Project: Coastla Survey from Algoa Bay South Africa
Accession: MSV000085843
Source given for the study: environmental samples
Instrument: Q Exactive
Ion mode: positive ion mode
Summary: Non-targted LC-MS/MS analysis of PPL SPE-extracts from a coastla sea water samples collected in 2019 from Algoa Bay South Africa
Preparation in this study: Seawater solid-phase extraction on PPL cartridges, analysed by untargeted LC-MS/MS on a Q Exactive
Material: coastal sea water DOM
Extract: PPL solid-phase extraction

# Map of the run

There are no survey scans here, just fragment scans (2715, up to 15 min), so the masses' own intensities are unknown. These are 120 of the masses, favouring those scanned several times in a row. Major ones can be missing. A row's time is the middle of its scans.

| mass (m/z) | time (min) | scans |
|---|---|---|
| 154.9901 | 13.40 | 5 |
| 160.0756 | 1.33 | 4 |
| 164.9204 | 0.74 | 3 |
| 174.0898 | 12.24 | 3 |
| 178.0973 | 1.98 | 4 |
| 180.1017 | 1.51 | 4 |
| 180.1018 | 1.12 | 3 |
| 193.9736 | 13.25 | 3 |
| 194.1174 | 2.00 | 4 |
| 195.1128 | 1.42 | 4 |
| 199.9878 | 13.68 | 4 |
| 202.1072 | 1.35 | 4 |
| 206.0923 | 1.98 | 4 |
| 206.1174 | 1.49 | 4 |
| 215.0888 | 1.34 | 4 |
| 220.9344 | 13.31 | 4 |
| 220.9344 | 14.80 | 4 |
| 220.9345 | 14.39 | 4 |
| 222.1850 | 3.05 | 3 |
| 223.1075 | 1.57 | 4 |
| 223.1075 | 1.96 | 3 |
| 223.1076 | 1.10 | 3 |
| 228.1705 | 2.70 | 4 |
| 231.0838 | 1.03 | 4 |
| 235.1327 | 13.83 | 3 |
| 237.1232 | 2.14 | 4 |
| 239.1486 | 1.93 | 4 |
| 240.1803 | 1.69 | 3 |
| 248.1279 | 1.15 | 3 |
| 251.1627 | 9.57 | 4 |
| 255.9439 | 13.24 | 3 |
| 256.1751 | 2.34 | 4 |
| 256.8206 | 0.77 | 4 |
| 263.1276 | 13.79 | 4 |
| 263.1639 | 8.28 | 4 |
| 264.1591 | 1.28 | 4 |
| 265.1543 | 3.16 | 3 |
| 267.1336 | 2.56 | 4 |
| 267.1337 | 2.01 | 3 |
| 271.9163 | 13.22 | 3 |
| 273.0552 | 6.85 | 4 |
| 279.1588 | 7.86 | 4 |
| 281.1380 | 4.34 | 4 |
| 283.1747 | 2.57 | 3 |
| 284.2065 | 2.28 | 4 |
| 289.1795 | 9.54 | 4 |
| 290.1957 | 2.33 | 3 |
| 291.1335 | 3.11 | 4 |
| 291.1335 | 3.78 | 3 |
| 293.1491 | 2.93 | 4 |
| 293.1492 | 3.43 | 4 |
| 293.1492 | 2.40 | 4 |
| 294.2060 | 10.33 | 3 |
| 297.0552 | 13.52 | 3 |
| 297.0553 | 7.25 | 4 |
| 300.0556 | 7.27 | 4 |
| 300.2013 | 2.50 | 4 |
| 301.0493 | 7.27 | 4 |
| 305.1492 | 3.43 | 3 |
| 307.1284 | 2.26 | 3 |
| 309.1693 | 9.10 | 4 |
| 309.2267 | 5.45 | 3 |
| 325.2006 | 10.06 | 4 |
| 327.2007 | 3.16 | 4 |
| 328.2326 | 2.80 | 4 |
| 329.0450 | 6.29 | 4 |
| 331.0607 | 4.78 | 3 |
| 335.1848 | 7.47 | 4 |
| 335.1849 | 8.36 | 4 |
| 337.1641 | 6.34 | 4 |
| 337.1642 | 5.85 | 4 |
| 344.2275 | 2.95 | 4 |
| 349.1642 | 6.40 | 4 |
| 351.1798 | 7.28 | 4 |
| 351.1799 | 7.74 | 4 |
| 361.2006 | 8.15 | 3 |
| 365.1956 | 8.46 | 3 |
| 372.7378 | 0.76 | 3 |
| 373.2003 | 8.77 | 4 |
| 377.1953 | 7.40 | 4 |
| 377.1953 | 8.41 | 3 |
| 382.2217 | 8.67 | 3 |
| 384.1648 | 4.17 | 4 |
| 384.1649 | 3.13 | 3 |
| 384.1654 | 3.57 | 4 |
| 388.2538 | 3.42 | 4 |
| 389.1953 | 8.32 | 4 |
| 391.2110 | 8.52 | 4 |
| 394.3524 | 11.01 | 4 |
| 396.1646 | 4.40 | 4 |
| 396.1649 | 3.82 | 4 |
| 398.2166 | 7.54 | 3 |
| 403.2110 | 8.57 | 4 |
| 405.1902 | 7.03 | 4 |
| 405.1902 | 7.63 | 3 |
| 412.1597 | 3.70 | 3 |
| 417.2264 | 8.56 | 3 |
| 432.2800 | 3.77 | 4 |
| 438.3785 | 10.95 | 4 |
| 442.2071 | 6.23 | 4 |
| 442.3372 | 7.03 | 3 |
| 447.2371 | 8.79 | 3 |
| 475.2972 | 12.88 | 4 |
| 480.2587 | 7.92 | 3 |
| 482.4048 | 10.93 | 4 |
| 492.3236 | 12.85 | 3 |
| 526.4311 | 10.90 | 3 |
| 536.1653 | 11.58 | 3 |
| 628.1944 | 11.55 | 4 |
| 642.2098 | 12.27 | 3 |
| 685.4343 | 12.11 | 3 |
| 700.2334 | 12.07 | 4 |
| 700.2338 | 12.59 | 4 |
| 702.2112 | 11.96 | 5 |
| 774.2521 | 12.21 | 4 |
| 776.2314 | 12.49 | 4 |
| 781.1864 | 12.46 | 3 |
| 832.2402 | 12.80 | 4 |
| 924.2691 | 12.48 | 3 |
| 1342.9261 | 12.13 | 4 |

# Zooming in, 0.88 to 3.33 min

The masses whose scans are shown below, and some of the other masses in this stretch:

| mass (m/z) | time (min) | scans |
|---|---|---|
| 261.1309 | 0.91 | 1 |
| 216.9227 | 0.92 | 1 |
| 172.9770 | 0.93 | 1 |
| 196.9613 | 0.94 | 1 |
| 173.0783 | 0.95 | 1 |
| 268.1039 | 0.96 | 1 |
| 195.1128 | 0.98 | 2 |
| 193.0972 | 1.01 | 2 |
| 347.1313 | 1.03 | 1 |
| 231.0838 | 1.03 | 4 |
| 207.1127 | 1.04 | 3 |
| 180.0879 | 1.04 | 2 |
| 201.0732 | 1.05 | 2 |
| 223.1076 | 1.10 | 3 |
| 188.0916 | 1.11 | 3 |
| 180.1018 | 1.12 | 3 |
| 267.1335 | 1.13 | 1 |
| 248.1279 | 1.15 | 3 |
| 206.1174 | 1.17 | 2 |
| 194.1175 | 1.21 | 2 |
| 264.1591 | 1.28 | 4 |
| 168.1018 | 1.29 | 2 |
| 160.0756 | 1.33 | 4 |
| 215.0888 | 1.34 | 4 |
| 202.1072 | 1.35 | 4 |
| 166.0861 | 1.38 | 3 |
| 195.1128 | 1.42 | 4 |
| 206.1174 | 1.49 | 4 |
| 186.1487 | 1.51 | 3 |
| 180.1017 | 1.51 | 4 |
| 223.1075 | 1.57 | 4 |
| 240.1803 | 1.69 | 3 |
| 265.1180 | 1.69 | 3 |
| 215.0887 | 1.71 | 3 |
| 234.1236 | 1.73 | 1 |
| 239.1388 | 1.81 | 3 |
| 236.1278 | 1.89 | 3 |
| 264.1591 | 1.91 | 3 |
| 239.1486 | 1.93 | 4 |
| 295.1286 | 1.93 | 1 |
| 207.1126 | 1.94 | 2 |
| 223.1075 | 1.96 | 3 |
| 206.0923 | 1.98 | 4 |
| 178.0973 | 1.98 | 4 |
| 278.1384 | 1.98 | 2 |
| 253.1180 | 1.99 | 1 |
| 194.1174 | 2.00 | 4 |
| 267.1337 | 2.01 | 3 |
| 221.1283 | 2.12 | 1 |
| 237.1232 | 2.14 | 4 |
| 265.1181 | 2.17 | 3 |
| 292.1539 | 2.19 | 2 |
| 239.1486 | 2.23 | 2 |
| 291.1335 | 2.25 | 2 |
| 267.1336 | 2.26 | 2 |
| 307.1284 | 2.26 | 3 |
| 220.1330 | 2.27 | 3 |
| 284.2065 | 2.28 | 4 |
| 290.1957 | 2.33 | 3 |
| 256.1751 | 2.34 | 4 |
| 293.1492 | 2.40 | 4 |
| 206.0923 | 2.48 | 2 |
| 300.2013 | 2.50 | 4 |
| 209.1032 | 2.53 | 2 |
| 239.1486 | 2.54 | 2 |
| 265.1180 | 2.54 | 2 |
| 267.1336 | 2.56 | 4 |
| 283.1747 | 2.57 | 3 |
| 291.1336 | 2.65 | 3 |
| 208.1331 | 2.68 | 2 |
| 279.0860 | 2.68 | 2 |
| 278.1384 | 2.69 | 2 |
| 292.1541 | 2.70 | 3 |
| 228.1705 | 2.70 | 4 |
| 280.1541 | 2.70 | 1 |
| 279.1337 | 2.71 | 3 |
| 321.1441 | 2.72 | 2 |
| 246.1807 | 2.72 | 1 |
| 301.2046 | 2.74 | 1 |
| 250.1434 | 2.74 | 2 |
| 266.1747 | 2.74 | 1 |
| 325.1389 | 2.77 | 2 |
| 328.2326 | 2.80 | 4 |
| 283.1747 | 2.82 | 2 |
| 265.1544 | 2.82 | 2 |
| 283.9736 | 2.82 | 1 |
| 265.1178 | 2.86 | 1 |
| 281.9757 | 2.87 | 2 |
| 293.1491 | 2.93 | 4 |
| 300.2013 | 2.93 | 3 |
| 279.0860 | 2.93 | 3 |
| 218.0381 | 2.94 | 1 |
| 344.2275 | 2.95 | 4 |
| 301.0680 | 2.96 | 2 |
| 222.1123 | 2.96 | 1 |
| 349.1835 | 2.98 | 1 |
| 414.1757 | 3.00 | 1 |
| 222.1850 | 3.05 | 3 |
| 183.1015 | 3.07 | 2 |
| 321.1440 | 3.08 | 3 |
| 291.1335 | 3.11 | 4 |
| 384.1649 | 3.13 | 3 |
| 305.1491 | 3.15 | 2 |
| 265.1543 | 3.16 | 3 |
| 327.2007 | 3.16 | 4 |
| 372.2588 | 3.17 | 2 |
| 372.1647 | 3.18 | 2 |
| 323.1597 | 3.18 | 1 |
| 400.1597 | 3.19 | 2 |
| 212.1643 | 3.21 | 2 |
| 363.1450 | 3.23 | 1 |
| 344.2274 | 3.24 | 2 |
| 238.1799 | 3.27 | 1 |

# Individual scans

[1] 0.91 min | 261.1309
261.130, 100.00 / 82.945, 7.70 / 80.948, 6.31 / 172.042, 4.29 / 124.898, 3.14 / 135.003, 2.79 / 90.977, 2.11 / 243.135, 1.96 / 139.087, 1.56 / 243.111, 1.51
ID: By mass alone: 139.087 C7H11N2O+.

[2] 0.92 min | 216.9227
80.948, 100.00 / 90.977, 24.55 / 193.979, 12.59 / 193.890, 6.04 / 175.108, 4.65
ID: Likely inorganic or metal-containing ion.

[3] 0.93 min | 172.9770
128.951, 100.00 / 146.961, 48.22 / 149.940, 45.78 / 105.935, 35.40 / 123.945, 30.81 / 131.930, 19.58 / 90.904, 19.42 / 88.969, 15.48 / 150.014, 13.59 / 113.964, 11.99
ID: Likely inorganic or metal-containing ion.

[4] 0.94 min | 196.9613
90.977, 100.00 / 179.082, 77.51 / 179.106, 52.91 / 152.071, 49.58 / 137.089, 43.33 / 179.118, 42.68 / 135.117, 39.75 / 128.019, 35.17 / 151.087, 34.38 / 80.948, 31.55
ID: Likely inorganic or metal-containing ion. A better scan would help confirm this.

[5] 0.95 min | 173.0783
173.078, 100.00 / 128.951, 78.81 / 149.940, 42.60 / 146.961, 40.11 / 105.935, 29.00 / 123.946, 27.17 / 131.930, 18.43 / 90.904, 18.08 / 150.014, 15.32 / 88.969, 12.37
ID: Best ion formula, uncertain: C6H14NaO4+. A better scan would help confirm this. Much of the strong signal is not assigned to this ion.

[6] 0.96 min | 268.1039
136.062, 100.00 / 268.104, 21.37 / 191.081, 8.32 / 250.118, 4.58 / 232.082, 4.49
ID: Likely Adenosine, Nc1ncnc2c1ncn2C1OC(CO)C(O)C1O (C10H13N5O4, [M+H]+).
Peak assignments:
- 268.104 = C10H14N5O4+ precursor
- 232.082 = C10H10N5O2+
- 136.062 = C5H6N5+ protonated adenine
Ranked candidates for C10H13N5O4 [M+H]+:
- Adenosine, Nc1ncnc2c1ncn2C1OC(CO)C(O)C1O (0.77)
- none of these (0.23)

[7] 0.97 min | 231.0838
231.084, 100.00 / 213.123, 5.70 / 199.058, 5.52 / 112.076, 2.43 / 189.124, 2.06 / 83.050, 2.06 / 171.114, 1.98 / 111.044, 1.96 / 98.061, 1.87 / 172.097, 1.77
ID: Losses from the precursor: CH4O to 199.058. By mass alone: 112.076 C6H10NO+, 98.061 C5H8NO+.

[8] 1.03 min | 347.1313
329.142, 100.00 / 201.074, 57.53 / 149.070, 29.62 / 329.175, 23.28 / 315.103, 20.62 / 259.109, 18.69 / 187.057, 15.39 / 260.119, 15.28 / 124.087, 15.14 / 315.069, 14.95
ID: Losses from the precursor: C6H10O4 to 201.074. By mass alone: 124.087 C6H10N3+.

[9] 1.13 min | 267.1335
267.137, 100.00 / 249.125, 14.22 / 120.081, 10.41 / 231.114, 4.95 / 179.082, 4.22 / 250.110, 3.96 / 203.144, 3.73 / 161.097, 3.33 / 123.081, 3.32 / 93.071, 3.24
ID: Losses from the precursor: 2 H2O to 231.114. By mass alone: 120.081 C8H10N+. Possible markers: 120.081 (phenylalanine immonium).

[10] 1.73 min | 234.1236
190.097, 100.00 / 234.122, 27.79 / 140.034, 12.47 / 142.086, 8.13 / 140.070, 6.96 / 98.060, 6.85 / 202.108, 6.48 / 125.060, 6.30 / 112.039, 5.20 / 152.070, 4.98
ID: Best ion formula, uncertain: C12H16N3O2+.
Peak assignments:
- 234.122 = C12H16N3O2+ precursor
- 190.097 = C10H12N3O+
- 152.070 = C8H10NO2+
- 142.086 = C7H12NO2+
- 140.070 = C7H10NO2+
- 125.060 = C7H9O2+
- 112.039 = C5H6NO2+
- 98.060 = C5H8NO+

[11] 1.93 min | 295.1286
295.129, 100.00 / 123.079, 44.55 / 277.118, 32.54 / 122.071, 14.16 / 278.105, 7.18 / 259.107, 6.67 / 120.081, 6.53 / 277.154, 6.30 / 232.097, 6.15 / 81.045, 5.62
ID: Best ion formula, uncertain: C14H19N2O5+.
Peak assignments:
- 295.129 = C14H19N2O5+ precursor
- 277.118 = C14H17N2O4+
- 259.107 = C14H15N2O3+
- 232.097 = C13H14NO3+
- 120.081 = C8H10N+
- 81.045 = C4H5N2+

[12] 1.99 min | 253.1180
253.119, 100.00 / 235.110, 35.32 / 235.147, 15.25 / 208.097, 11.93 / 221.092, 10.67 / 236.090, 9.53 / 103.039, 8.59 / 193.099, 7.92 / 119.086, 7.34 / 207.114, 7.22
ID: Best ion formula, uncertain: C12H17N2O4+.
Peak assignments:
- 253.119 = C12H17N2O4+ precursor
- 221.092 = C11H13N2O3+
- 208.097 = C11H14NO3+
- 119.086 = C9H11+
- 103.039 = C4H7O3+

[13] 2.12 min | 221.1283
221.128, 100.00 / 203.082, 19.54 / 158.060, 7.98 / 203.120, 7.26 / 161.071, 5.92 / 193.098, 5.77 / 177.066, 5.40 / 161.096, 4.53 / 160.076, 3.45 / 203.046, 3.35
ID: Likely formula C12H16N2O2 ([M+H]+, ion C12H17N2O2+).
Peak assignments:
- 221.128 = C12H17N2O2+ precursor
- 193.098 = C10H13N2O2+
- 177.066 = C9H9N2O2+
- 161.071 = C9H9N2O+
- 160.076 = C10H10NO+
- 158.060 = C10H8NO+

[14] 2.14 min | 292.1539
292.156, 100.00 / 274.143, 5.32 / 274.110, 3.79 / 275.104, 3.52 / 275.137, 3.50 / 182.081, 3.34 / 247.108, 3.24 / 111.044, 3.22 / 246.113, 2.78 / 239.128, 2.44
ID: Ion formula C16H22NO4+; adduct and structure open.
Peak assignments:
- 292.156 = C16H22NO4+ precursor
- 246.113 = C14H16NO3+
- 239.128 = C13H19O4+
- 182.081 = C9H12NO3+
- 111.044 = C6H7O2+

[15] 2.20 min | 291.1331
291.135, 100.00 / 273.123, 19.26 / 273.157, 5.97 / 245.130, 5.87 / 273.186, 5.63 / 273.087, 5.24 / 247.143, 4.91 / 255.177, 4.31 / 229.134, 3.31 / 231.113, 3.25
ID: Best ion formula, uncertain: C15H19N2O4+. A better scan would help confirm this.
Peak assignments:
- 291.135 = C15H19N2O4+ precursor
- 273.123 = C15H17N2O3+
- 231.113 = C13H15N2O2+
- 229.134 = C14H17N2O+

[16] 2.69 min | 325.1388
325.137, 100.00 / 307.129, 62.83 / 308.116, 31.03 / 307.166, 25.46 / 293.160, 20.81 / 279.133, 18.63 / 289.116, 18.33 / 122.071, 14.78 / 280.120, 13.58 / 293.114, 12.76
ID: Losses from the precursor: H2O to 307.129, CH2O2 to 279.133. By mass alone: 122.071 C6H8N3+.

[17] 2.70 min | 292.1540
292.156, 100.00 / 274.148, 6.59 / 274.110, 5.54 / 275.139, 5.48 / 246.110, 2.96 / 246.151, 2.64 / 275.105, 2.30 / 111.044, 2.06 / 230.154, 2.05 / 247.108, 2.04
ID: Best ion formula, uncertain: C16H22NO4+.
Peak assignments:
- 292.156 = C16H22NO4+ precursor
- 230.154 = C15H20NO+
- 111.044 = C6H7O2+
Ranked candidates for C16H21NO4 [M+H]+:
- 4-cyano-4-(3,4-dimethoxyphenyl)-5-methylhexanoic acid, COc1ccc(C(C#N)(CCC(=O)O)C(C)C)cc1OC (0.20)
- 4-cyano-4-(3,5-dimethoxyphenyl)heptanoic acid, CCCC(C#N)(CCC(=O)O)c1cc(OC)cc(OC)c1 (0.03)
- none of these (0.77)

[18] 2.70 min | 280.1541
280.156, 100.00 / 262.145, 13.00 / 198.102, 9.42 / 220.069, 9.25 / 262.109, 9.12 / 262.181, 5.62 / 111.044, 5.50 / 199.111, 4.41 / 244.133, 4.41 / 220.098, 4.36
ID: Best ion formula, uncertain: C15H22NO4+.

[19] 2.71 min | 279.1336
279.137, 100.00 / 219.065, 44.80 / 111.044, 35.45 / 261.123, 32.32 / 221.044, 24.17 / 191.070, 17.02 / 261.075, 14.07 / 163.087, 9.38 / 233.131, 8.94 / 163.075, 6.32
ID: Losses from the precursor: H2O to 261.123. Ranked ion formulas (unconfirmed): C14H19N2O4+ 0.93. The first would be C14H18N2O4 as [M+H]+. Assuming C14H19N2O4+: assigned ions: 261.123 C14H17N2O3+, 219.065 C12H11O4+, 191.070 C11H11O3+, 163.087 C9H11N2O+, 163.075 C10H11O2+, 111.044 C6H7O2+.

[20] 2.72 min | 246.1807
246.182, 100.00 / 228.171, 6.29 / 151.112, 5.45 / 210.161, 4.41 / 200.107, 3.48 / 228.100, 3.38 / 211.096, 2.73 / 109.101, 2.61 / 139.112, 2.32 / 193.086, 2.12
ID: Best ion formula, uncertain: C11H24N3O3+. Another ion of the same compound would help confirm this.
Peak assignments:
- 246.182 = C11H24N3O3+ precursor
- 228.171 = C11H22N3O2+
- 210.161 = C11H20N3O+
- 151.112 = C10H15O+
- 139.112 = C9H15O+
- 109.101 = C8H13+

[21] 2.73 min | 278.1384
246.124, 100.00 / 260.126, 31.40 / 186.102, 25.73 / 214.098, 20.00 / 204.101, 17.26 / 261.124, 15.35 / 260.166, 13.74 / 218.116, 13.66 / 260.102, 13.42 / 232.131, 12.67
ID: Unassigned.

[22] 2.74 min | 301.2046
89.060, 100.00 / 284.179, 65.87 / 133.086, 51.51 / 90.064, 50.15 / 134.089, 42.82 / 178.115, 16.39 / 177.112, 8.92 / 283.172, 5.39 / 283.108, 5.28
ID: Ion formula C12H30NO7+; adduct and structure open. What was isolated is the M+1 isotope of that ion.

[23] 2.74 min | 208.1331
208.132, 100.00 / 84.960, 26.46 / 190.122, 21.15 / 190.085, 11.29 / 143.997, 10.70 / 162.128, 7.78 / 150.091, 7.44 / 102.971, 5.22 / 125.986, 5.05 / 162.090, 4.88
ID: Best ion formula, uncertain: C12H18NO2+.

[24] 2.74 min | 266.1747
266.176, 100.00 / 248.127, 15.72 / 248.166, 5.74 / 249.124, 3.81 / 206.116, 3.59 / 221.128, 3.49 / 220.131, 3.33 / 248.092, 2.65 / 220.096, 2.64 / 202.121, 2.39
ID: Ion formula C15H24NO3+; adduct and structure open. A better scan would help confirm this.

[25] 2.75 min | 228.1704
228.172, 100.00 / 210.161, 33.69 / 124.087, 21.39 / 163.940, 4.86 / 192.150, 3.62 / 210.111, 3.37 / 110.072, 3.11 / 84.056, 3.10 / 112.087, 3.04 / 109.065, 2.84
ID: Ion formula C11H22N3O2+; adduct and structure open.

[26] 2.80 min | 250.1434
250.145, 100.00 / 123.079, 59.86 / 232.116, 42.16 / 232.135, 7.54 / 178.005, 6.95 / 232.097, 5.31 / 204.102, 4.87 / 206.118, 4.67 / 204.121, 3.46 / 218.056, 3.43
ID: Best ion formula, uncertain: C14H20NO3+.

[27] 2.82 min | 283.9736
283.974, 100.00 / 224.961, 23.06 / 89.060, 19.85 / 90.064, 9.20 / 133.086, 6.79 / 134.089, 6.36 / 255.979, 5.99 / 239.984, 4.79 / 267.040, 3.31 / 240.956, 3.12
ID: Best ion formula, uncertain: C11H9BrNO3+. What was isolated is the M+2 isotope of that ion.

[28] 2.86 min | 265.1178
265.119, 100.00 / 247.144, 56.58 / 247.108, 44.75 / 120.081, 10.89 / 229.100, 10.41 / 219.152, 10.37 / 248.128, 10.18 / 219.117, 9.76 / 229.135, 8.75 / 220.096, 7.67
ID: Ion formula C13H17N2O4+; adduct and structure open.

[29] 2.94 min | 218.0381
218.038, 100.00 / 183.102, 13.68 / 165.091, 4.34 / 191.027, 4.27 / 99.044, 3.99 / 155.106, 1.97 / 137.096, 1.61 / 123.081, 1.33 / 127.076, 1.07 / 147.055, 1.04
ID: Best ion formula, uncertain: C10H8N3OS+. The call may need more than this one scan.

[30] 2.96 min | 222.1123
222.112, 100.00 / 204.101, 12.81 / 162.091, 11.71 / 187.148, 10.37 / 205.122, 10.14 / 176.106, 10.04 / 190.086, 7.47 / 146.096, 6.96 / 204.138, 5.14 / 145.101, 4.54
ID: Likely formula C12H15NO3 ([M+H]+, ion C12H16NO3+).
Peak assignments:
- 222.112 = C12H16NO3+ precursor
- 204.101 = C12H14NO2+
- 190.086 = C11H12NO2+
- 176.106 = C11H14NO+
- 162.091 = C10H12NO+
- 146.096 = C10H12N+

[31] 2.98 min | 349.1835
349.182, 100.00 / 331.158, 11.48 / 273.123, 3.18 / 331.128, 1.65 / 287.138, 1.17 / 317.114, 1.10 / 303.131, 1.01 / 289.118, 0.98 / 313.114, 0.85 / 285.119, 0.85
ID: Best ion formula, uncertain: C14H30NaO8+. Another ion of the same compound would help confirm this.

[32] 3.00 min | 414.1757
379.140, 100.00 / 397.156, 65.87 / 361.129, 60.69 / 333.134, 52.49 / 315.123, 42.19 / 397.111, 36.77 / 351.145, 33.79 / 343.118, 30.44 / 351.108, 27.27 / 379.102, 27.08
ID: Best ion formula, uncertain: C19H28NO9+.
Peak assignments:
- 379.140 = C19H23O8+
- 361.129 = C19H21O7+
- 351.145 = C18H23O7+
- 351.108 = C17H19O8+
- 343.118 = C19H19O6+
- 333.134 = C18H21O6+
- 315.123 = C18H19O5+

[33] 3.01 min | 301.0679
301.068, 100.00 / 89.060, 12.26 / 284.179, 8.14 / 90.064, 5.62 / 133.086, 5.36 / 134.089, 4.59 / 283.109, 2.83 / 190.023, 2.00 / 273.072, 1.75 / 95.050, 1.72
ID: Ion formula C14H14NaO6+; adduct and structure open. Another ion of the same compound would help confirm this.

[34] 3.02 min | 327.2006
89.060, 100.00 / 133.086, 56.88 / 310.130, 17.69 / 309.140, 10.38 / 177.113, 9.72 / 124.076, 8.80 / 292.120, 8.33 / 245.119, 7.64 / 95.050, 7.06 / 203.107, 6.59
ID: [M+H]+ of C14H30O8; best candidate, uncertain: heptaethylene glycol, OCCOCCOCCOCCOCCOCCOCCO.
Peak assignments:
- 177.113 = C8H17O4+
- 95.050 = C6H7O+
- 89.060 = C4H9O2+
Ranked candidates for C14H30O8 [M+H]+:
- heptaethylene glycol, OCCOCCOCCOCCOCCOCCOCCO (0.62)
- none of these (0.38)

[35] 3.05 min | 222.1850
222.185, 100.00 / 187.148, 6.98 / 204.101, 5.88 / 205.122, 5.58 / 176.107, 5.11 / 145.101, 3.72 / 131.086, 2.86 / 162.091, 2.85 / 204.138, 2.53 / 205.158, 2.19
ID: Ion formula C14H24NO+; adduct and structure open.

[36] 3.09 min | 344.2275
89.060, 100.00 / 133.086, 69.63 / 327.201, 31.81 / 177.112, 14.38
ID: [M+NH4]+ of C14H30O8: heptaethylene glycol, OCCOCCOCCOCCOCCOCCOCCO. Likely class: Organooxygen compounds.
Peak assignments:
- 327.201 = C14H31O8+
- 177.112 = C8H17O4+ (*CCOCCOCCOCCO)
- 89.060 = C4H9O2+ (*CCOCCO)
Ranked candidates for C14H30O8 [M+NH4]+:
- heptaethylene glycol, OCCOCCOCCOCCOCCOCCOCCO (0.96)
- none of these (0.04)

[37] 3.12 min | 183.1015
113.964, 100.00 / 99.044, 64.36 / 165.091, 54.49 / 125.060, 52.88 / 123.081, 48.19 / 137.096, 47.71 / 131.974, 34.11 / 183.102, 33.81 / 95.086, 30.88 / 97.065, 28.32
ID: Likely formula C10H14O3 ([M+H]+, ion C10H15O3+).
Peak assignments:
- 183.102 = C10H15O3+ precursor
- 165.091 = C10H13O2+
- 137.096 = C9H13O+
- 125.060 = C7H9O2+
- 99.044 = C5H7O2+
- 97.065 = C6H9O+
- 95.086 = C7H11+

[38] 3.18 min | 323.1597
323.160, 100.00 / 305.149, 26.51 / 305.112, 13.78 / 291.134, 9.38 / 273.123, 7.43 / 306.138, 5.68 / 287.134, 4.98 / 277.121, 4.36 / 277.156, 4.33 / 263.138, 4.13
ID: Likely formula C16H22N2O5 ([M+H]+, ion C16H23N2O5+).
Peak assignments:
- 323.160 = C16H23N2O5+ precursor
- 305.149 = C16H21N2O4+
- 291.134 = C15H19N2O4+
- 277.156 = C15H21N2O3+
- 273.123 = C15H17N2O3+

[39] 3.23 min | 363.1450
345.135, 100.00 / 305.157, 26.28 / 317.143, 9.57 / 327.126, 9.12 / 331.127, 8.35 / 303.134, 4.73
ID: Losses from the precursor: H2O to 345.135. Ranked ion formulas (unconfirmed): C20H19N4O3+ 0.35.

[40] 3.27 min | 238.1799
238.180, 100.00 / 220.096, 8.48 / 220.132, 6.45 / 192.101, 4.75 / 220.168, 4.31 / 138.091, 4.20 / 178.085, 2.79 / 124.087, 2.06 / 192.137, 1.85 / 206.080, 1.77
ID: Best ion formula, uncertain: C14H24NO2+.

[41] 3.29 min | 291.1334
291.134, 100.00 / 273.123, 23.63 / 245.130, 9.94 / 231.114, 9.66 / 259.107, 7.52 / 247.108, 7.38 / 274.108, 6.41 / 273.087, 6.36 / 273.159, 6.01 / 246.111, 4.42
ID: Ion formula C15H19N2O4+; adduct and structure open.

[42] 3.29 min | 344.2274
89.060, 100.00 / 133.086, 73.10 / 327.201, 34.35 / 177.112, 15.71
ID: This mass peaks at the same time as that of scan 34, and together they fit one molecule, C14H30O8, as [M+H]+ there and [M+NH4]+ here. [M+NH4]+ of C14H30O8: heptaethylene glycol, OCCOCCOCCOCCOCCOCCOCCO. Likely class: Organooxygen compounds.
Peak assignments:
- 327.201 = C14H31O8+
- 177.112 = C8H17O4+ (*CCOCCOCCOCCO)
- 89.060 = C4H9O2+ (*CCOCCO)
Ranked candidates for C14H30O8 [M+NH4]+:
- heptaethylene glycol, OCCOCCOCCOCCOCCOCCOCCO (0.96)
- none of these (0.04)

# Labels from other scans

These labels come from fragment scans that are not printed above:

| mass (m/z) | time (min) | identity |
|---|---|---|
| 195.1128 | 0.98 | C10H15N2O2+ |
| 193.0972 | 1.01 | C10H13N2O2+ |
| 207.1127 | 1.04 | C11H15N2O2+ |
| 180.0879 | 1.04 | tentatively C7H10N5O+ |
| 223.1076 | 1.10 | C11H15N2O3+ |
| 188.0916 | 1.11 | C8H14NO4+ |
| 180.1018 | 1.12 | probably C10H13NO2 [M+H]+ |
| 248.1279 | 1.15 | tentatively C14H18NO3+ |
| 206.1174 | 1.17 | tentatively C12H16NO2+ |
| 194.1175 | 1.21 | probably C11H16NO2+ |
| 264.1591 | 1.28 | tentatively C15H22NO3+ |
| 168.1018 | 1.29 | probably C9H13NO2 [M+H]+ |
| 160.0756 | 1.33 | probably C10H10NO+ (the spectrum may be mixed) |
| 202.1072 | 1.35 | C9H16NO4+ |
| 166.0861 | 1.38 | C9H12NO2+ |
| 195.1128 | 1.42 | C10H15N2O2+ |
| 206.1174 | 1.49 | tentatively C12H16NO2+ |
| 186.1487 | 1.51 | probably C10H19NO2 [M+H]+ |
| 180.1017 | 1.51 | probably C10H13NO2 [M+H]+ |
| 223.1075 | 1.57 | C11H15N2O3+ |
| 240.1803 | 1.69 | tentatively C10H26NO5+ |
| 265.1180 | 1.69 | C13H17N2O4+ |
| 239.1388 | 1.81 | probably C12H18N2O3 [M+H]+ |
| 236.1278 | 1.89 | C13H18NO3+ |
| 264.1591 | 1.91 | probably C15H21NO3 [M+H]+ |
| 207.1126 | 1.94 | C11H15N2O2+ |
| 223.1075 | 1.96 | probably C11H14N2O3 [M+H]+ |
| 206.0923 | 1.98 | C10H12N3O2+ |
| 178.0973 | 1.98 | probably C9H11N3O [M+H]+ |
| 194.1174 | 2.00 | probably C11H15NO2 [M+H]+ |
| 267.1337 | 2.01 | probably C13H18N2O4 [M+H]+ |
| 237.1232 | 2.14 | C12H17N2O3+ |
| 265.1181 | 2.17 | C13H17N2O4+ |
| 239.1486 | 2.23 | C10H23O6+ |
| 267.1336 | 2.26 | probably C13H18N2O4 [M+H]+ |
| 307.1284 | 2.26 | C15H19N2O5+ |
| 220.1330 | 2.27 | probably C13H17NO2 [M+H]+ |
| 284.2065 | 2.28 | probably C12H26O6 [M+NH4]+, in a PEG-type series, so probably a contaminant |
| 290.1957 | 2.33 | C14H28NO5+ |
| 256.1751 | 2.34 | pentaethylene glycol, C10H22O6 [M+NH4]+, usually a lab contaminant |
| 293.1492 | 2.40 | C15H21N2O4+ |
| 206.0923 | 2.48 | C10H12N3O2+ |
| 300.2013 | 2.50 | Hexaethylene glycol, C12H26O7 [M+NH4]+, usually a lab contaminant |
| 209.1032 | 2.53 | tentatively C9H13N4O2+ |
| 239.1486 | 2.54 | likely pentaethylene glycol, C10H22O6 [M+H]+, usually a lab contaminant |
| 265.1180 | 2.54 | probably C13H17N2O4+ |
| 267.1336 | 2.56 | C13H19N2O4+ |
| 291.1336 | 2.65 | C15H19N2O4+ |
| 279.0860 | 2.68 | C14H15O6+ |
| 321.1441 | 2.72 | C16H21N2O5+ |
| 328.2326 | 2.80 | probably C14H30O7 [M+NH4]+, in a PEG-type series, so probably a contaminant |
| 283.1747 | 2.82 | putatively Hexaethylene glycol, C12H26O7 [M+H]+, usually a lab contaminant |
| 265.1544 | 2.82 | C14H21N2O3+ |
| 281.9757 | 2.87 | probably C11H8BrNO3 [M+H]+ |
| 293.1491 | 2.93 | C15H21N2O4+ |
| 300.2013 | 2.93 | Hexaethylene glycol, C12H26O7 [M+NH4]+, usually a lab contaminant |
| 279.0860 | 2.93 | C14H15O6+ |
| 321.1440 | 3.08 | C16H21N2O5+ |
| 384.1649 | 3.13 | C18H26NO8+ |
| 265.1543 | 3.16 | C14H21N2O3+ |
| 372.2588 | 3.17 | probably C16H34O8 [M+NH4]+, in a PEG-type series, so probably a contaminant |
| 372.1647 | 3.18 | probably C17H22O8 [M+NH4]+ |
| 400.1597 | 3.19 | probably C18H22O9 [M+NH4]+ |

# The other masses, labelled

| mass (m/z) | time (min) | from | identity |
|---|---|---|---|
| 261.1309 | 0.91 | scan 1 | unassigned |
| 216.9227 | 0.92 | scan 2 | probably an inorganic or metal-containing ion |
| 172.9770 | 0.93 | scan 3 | probably an inorganic or metal-containing ion |
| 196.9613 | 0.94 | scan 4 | probably an inorganic or metal-containing ion |
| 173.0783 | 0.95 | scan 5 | tentatively C6H14NaO4+ (the spectrum may be mixed) |
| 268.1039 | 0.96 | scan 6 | likely Adenosine, C10H13N5O4 [M+H]+ |
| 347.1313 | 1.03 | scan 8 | unassigned |
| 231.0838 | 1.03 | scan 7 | unassigned |
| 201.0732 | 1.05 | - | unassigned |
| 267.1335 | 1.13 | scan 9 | unassigned |
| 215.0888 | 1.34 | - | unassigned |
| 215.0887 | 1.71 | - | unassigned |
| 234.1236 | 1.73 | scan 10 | tentatively C12H16N3O2+ |
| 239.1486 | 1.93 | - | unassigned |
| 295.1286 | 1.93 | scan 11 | tentatively C14H19N2O5+ |
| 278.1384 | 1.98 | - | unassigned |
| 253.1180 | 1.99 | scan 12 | tentatively C12H17N2O4+ |
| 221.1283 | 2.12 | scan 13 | probably C12H16N2O2 [M+H]+ |
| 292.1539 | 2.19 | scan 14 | C16H22NO4+ |
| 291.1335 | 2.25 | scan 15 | tentatively C15H19N2O4+ |
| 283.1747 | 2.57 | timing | probably [M+H]+ of the molecule that gives 300.2013 (Hexaethylene glycol), usually a lab contaminant |
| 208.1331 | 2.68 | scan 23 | tentatively C12H18NO2+ |
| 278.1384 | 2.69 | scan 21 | unassigned |
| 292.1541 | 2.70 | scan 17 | tentatively C16H22NO4+ |
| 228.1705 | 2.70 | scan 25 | probably C11H22N3O2+ |
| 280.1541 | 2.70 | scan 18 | tentatively C15H22NO4+ |
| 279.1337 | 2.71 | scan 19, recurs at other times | unassigned (perhaps background, or a peak's tail) |
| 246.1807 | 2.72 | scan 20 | tentatively C11H24N3O3+ |
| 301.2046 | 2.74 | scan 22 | perhaps an isotope peak of C12H30NO7+ |
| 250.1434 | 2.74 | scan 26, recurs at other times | tentatively C14H20NO3+ (perhaps background, or a peak's tail) |
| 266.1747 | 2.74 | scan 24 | probably C15H24NO3+ |
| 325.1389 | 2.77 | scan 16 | unassigned |
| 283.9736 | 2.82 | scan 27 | perhaps an isotope peak of C11H9BrNO3+ |
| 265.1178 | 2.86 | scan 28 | probably C13H17N2O4+ |
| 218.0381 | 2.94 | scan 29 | tentatively C10H8N3OS+ |
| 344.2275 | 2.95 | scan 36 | heptaethylene glycol, C14H30O8 [M+NH4]+, usually a lab contaminant |
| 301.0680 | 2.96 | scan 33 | probably C14H14NaO6+ |
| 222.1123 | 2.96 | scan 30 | probably C12H15NO3 [M+H]+ |
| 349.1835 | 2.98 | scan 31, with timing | probably [M+Na]+ of the molecule that gives 344.2275 (heptaethylene glycol), usually a lab contaminant |
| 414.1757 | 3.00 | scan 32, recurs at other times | tentatively C19H28NO9+ (perhaps background, or a peak's tail) |
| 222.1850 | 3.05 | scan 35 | probably C14H24NO+ |
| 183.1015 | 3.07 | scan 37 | probably C10H14O3 [M+H]+ |
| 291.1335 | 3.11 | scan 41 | probably C15H19N2O4+ |
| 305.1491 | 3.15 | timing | probably [M+H-H2O]+ of the molecule that gives 323.1597 (C16H22N2O5) |
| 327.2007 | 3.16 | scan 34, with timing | probably [M+H]+ of the molecule that gives 344.2274 (heptaethylene glycol), usually a lab contaminant |
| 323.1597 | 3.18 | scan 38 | probably C16H22N2O5 [M+H]+ |
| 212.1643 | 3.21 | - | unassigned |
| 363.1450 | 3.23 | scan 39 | unassigned |
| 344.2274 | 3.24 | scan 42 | heptaethylene glycol, C14H30O8 [M+NH4]+, usually a lab contaminant |
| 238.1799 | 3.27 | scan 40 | tentatively C14H24NO2+ |

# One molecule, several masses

- At 2.50 min, 2 masses probably come from one molecule, Hexaethylene glycol (C12H26O7), usually a lab contaminant: 300.2013 [M+NH4]+ and 283.1747 [M+H]+.
- At 2.95 min, 2 masses probably come from one molecule, heptaethylene glycol (C14H30O8), usually a lab contaminant: 344.2275 [M+NH4]+ and 349.1835 [M+Na]+.
- At 3.18 min, 2 masses probably come from one molecule, C16H22N2O5: 323.1597 [M+H]+ and 305.1491 [M+H-H2O]+.
- At 3.24 min, 2 masses probably come from one molecule, heptaethylene glycol (C14H30O8), usually a lab contaminant: 344.2274 [M+NH4]+ and 327.2007 [M+H]+.